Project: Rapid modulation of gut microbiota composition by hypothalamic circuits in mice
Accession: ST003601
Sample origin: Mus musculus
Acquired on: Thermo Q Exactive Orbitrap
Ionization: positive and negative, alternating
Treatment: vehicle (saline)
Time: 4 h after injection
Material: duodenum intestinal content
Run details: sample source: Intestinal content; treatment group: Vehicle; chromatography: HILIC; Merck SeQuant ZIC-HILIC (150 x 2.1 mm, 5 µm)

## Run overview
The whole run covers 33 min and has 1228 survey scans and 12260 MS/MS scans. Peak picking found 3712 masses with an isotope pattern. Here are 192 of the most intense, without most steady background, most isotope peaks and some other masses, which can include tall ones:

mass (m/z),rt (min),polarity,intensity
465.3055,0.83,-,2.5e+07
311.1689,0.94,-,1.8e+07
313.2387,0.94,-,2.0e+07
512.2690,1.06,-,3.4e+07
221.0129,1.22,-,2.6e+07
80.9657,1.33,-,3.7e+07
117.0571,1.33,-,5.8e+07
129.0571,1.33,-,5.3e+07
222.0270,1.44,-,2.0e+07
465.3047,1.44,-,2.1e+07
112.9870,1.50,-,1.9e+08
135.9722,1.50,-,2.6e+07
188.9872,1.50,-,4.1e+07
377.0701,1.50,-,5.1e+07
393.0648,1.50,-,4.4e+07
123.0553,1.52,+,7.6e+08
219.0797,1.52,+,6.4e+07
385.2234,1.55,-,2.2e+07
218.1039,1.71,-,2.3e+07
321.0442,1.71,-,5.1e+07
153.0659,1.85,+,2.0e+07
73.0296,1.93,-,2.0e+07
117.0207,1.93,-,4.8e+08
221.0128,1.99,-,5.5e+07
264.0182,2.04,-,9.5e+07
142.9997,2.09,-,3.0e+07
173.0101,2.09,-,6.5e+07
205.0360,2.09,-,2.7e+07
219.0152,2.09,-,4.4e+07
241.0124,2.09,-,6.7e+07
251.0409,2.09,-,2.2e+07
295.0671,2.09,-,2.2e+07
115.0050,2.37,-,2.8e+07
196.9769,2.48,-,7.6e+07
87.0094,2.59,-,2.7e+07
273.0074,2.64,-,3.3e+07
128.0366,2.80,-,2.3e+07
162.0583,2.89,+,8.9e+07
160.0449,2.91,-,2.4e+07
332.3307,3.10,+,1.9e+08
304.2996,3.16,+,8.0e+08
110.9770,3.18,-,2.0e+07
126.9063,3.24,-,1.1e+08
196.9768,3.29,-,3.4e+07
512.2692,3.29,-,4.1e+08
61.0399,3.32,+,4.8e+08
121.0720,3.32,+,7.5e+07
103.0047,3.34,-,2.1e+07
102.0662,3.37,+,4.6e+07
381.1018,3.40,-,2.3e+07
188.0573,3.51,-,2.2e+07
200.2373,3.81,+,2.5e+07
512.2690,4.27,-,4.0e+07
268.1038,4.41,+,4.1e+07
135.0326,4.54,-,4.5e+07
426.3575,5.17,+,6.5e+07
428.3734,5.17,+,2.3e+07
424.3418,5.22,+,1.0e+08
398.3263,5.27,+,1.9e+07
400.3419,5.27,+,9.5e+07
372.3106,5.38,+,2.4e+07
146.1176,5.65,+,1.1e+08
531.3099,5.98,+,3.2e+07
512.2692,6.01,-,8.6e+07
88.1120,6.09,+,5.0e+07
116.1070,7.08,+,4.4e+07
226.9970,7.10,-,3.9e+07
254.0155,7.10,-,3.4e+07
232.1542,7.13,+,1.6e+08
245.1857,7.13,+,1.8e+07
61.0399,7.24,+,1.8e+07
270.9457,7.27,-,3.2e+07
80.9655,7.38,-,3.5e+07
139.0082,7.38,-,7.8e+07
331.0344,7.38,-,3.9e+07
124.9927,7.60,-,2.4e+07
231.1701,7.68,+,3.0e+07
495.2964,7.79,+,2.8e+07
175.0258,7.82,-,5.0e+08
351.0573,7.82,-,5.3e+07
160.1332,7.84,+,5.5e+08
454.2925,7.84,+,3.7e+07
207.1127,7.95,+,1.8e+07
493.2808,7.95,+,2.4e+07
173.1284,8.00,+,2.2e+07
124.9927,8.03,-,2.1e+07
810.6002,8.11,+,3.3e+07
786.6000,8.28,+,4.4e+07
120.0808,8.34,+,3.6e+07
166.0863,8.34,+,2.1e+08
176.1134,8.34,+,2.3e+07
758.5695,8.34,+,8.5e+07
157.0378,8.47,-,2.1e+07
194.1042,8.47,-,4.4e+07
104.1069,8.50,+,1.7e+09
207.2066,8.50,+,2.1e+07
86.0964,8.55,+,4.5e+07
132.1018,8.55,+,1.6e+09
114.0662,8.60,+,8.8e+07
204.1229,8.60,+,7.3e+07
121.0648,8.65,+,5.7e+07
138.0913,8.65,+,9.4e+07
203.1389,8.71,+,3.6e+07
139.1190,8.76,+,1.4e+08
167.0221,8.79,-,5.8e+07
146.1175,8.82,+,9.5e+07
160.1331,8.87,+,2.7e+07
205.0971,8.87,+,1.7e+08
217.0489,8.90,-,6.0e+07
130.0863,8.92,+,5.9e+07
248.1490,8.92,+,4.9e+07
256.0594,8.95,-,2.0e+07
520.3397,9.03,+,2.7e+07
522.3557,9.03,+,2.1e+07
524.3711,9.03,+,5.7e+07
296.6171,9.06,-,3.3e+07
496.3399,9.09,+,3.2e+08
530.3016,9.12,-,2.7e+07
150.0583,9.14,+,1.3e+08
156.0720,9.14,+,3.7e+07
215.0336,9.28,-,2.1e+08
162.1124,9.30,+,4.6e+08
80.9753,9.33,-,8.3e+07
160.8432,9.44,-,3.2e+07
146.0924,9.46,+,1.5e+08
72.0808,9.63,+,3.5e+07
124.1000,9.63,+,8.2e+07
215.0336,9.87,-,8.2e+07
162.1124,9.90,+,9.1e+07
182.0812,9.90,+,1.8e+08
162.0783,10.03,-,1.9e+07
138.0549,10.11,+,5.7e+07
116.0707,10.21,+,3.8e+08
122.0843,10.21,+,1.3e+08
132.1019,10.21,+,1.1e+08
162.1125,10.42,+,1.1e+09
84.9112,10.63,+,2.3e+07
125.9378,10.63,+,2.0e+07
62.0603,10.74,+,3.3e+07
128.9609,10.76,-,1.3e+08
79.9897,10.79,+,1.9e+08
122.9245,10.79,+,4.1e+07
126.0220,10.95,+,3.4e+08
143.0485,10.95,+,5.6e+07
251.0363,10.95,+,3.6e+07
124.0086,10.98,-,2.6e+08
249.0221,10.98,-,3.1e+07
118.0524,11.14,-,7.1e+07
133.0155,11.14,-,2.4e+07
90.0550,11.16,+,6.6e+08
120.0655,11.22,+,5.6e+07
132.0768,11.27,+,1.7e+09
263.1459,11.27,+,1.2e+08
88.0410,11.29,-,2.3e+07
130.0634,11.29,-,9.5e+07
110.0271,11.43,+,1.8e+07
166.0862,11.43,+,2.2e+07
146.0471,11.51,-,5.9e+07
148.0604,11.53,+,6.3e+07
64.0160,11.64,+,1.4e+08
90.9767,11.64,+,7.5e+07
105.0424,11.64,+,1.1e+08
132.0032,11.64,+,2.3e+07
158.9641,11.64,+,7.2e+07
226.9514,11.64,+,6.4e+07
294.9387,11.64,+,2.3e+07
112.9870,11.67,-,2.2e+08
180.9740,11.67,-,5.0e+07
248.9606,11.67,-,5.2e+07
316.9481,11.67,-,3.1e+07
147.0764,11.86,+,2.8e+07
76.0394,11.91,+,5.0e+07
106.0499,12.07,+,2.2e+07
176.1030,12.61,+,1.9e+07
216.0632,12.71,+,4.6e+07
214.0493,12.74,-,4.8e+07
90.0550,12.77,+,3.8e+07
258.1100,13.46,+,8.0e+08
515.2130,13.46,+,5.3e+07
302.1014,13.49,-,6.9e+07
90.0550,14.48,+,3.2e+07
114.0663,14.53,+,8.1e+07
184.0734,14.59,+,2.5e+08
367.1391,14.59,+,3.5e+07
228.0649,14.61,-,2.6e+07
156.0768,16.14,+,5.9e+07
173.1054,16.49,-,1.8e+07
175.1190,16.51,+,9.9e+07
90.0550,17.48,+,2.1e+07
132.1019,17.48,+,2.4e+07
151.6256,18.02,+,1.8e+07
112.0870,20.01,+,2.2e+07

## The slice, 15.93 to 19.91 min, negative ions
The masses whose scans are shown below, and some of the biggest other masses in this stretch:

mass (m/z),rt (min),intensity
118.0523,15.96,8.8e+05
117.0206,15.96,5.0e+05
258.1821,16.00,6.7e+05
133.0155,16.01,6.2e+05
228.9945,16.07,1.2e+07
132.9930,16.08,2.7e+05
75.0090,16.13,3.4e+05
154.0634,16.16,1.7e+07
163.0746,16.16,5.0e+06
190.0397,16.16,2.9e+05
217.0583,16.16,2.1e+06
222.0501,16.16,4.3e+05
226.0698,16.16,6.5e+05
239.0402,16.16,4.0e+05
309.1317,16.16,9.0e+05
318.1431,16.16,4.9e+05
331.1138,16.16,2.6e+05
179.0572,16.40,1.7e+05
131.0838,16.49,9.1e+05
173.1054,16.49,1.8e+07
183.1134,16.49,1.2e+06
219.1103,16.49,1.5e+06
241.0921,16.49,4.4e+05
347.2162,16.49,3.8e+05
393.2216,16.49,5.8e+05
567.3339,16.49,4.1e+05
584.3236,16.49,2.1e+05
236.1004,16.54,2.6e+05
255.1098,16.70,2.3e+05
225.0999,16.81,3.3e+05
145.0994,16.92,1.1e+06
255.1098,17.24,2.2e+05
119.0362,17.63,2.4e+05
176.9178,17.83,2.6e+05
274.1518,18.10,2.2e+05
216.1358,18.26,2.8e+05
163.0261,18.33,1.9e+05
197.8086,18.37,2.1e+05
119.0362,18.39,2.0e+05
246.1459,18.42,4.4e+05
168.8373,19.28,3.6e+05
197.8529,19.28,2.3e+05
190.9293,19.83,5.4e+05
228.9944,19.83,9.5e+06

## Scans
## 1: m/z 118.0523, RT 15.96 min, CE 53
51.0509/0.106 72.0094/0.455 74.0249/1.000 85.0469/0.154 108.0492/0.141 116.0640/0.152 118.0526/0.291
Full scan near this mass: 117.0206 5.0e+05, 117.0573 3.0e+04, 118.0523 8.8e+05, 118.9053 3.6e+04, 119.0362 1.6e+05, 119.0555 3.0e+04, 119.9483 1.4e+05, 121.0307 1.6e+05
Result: Precursor loses C2H6O to 72.0094. By mass alone: 74.0249 C2H4NO2-, 72.0094 C2H2NO2-. Commonly read as 74.0249 (glycinate), though other structures fit.

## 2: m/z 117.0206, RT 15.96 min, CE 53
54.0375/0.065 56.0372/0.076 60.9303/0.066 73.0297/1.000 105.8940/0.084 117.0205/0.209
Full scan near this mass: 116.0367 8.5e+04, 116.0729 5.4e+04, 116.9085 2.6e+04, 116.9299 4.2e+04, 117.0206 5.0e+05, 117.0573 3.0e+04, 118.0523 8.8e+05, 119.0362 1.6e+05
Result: Precursor loses CO2 to 73.0297. By mass alone: 73.0297 C3H5O2-.

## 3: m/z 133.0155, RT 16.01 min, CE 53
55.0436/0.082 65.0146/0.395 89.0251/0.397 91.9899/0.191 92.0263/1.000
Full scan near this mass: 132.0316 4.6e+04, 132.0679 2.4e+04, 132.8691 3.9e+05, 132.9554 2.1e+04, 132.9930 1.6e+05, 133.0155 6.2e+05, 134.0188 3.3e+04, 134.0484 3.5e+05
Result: Best ion formula, uncertain: C5HN4O-. Some main peaks are unassigned, so the spectrum may be mixed.

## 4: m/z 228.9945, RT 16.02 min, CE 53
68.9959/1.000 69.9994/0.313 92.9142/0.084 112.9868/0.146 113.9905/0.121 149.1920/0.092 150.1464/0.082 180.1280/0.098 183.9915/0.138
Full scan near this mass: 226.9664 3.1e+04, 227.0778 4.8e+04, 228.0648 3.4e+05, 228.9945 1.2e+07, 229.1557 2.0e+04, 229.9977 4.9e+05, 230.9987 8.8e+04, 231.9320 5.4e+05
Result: The ion is C4H3F6O4-. Confidence 0.96. Likely class: Organooxygen compounds. This scan alone may not settle the call.
Peak formulas, by exact mass:
  68.9959: CF3- (loss of C3H3F3O4)

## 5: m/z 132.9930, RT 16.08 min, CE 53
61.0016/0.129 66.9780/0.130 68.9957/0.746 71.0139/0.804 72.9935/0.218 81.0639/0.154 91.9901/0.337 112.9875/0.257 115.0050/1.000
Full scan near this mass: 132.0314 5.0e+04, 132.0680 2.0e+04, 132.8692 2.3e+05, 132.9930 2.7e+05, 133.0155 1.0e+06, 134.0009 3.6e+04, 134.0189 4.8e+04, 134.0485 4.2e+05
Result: By mass alone: 71.0139 C3H3O2-. The spectrum may be mixed.

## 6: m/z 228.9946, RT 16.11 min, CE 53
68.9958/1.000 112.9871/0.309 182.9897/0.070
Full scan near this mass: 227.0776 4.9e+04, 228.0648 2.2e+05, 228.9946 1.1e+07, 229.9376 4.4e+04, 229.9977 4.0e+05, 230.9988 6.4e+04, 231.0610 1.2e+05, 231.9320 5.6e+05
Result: Best ion formula, uncertain: C4H3F6O4-. Confidence 0.84.
Peak formulas, by exact mass:
  182.9897: C3HF6O2- (loss of CH2O2)
  68.9958: CF3- (loss of C3H3F3O4)

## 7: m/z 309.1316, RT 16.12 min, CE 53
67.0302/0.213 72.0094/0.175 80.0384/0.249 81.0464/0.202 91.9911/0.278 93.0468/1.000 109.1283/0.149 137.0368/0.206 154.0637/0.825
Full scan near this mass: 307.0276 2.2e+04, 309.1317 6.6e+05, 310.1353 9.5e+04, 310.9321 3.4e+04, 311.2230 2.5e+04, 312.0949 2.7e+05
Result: Best ion formula, uncertain: C12H17N6O4-. Confidence 0.84.
Peak formulas, by exact mass:
  154.0637: C8H10O3-•
  93.0468: C5H5N2-
  81.0464: C4H5N2-
  80.0384: C4H4N2-•
  72.0094: C2H2NO2-
  67.0302: C3H3N2-

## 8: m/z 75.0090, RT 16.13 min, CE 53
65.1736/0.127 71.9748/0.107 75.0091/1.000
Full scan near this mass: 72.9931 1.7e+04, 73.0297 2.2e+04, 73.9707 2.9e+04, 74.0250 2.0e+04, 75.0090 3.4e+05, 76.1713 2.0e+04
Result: The ion is C2H3O3-. This scan alone may not settle the call.

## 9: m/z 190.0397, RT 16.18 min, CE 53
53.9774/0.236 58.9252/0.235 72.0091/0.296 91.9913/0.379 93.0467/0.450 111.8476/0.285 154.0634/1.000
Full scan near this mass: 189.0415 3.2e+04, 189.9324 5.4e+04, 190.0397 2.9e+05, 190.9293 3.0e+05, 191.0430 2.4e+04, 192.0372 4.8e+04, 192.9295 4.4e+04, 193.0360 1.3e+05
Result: Precursor loses HCl to 154.0634. By mass alone: 72.0091 C2H2NO2-.

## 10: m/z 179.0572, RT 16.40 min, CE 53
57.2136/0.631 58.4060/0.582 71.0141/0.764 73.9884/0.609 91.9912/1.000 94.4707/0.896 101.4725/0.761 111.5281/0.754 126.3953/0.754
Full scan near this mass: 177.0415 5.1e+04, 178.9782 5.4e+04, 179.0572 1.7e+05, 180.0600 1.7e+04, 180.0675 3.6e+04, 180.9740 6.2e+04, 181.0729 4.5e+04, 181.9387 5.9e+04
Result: Best ion formula, uncertain: C7H7N4O2-. Some main peaks are unassigned, so the spectrum may be mixed.

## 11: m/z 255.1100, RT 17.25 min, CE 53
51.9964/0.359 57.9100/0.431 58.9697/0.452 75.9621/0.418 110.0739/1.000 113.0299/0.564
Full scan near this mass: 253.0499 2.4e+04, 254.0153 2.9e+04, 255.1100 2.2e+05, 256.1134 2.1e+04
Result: The ion is C10H15N4O4-. This scan alone may not settle the call. Some main peaks are unassigned, so the spectrum may be mixed.

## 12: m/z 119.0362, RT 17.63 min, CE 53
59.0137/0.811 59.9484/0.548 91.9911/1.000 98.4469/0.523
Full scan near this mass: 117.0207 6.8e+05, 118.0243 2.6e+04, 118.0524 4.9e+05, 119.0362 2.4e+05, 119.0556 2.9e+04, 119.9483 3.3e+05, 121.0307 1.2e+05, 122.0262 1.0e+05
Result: Best ion formula, uncertain: C5H3N4-. Some main peaks are unassigned, so the spectrum may be mixed.

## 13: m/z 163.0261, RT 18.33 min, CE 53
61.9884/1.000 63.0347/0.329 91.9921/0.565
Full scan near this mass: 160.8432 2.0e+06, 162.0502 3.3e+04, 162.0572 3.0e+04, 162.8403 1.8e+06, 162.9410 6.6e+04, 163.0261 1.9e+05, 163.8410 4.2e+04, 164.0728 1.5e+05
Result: Best ion formula, uncertain: C6H3N4O2-. The spectrum may be mixed.

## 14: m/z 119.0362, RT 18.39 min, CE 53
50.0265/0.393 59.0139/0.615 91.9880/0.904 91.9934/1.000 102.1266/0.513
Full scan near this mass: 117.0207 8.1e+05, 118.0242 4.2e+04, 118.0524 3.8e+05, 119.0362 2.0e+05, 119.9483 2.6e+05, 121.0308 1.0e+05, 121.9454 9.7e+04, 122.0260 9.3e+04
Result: Best ion formula, uncertain: C5H3N4-. Some main peaks are unassigned, so the spectrum may be mixed.

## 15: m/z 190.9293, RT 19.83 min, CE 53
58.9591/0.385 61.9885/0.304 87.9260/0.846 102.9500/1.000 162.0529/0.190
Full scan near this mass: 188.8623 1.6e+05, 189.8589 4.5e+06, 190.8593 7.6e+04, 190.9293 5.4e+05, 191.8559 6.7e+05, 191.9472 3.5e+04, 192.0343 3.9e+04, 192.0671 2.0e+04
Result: Reads as inorganic or metal-containing ion. Confidence 0.65.

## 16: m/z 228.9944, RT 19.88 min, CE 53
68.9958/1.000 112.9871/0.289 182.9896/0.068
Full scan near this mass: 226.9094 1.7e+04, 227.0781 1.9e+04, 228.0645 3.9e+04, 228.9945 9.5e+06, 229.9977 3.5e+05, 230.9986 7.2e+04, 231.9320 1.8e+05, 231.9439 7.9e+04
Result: Best ion formula, uncertain: C4H3F6O4-. Confidence 0.84.
Peak formulas, by exact mass:
  182.9896: C3HF6O2- (loss of CH2O2)
  68.9958: CF3- (loss of C3H3F3O4)

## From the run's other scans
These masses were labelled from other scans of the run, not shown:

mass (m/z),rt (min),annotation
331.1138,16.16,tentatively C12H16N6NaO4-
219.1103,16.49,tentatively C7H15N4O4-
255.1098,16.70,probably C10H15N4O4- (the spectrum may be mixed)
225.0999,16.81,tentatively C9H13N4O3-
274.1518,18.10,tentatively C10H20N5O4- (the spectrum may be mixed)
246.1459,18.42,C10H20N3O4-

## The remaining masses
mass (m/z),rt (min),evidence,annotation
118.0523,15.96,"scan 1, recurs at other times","unknown (perhaps background, or a peak's tail)"
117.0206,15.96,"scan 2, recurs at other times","unknown (perhaps background, or a peak's tail)"
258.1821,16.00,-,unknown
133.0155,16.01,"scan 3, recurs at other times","tentatively C5HN4O- (the spectrum may be mixed) (perhaps background, or a peak's tail)"
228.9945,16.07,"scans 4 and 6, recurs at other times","probably C4H3F6O4- (perhaps background, or a peak's tail)"
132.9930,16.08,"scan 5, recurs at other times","unknown (perhaps background, or a peak's tail)"
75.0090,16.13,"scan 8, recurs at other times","probably C2H3O3- (perhaps background, or a peak's tail)"
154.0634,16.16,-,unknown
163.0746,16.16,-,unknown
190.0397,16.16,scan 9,unknown
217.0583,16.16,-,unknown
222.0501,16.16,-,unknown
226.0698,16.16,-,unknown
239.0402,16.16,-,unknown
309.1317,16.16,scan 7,tentatively C12H17N6O4-
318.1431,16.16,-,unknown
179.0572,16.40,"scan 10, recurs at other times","tentatively C7H7N4O2- (the spectrum may be mixed) (perhaps background, or a peak's tail)"
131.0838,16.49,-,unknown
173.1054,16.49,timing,probably [M-H]- of the molecule that gives 219.1103 (tentatively C6H14N4O2)
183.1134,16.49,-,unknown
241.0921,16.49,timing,probably [M-H+HCOONa]- of the molecule that gives 219.1103 (tentatively C6H14N4O2)
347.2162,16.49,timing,probably [2M-H]- of the molecule that gives 219.1103 (tentatively C6H14N4O2)
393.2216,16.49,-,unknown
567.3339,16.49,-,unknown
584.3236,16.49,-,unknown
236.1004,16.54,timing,probably [M+NO3]- of the molecule that gives 219.1103 (tentatively C6H14N4O2)
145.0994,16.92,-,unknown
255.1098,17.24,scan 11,probably C10H15N4O4- (the spectrum may be mixed)
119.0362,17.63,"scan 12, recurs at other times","tentatively C5H3N4- (the spectrum may be mixed) (perhaps background, or a peak's tail)"
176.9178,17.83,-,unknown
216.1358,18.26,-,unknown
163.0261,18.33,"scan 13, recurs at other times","tentatively C6H3N4O2- (the spectrum may be mixed) (perhaps background, or a peak's tail)"
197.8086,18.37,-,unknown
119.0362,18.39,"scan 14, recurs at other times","tentatively C5H3N4- (the spectrum may be mixed) (perhaps background, or a peak's tail)"
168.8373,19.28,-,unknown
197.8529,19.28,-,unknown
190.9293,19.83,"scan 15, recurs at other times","probably an inorganic or metal-containing ion (perhaps background, or a peak's tail)"
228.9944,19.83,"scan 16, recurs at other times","tentatively C4H3F6O4- (perhaps background, or a peak's tail)"

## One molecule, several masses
- At 16.49 min, 5 masses probably come from one molecule, C6H14N4O2: 219.1103 [M+HCOO]-, 173.1054 [M-H]-, 236.1004 [M+NO3]-, 241.0921 [M-H+HCOONa]- and 347.2162 [2M-H]-.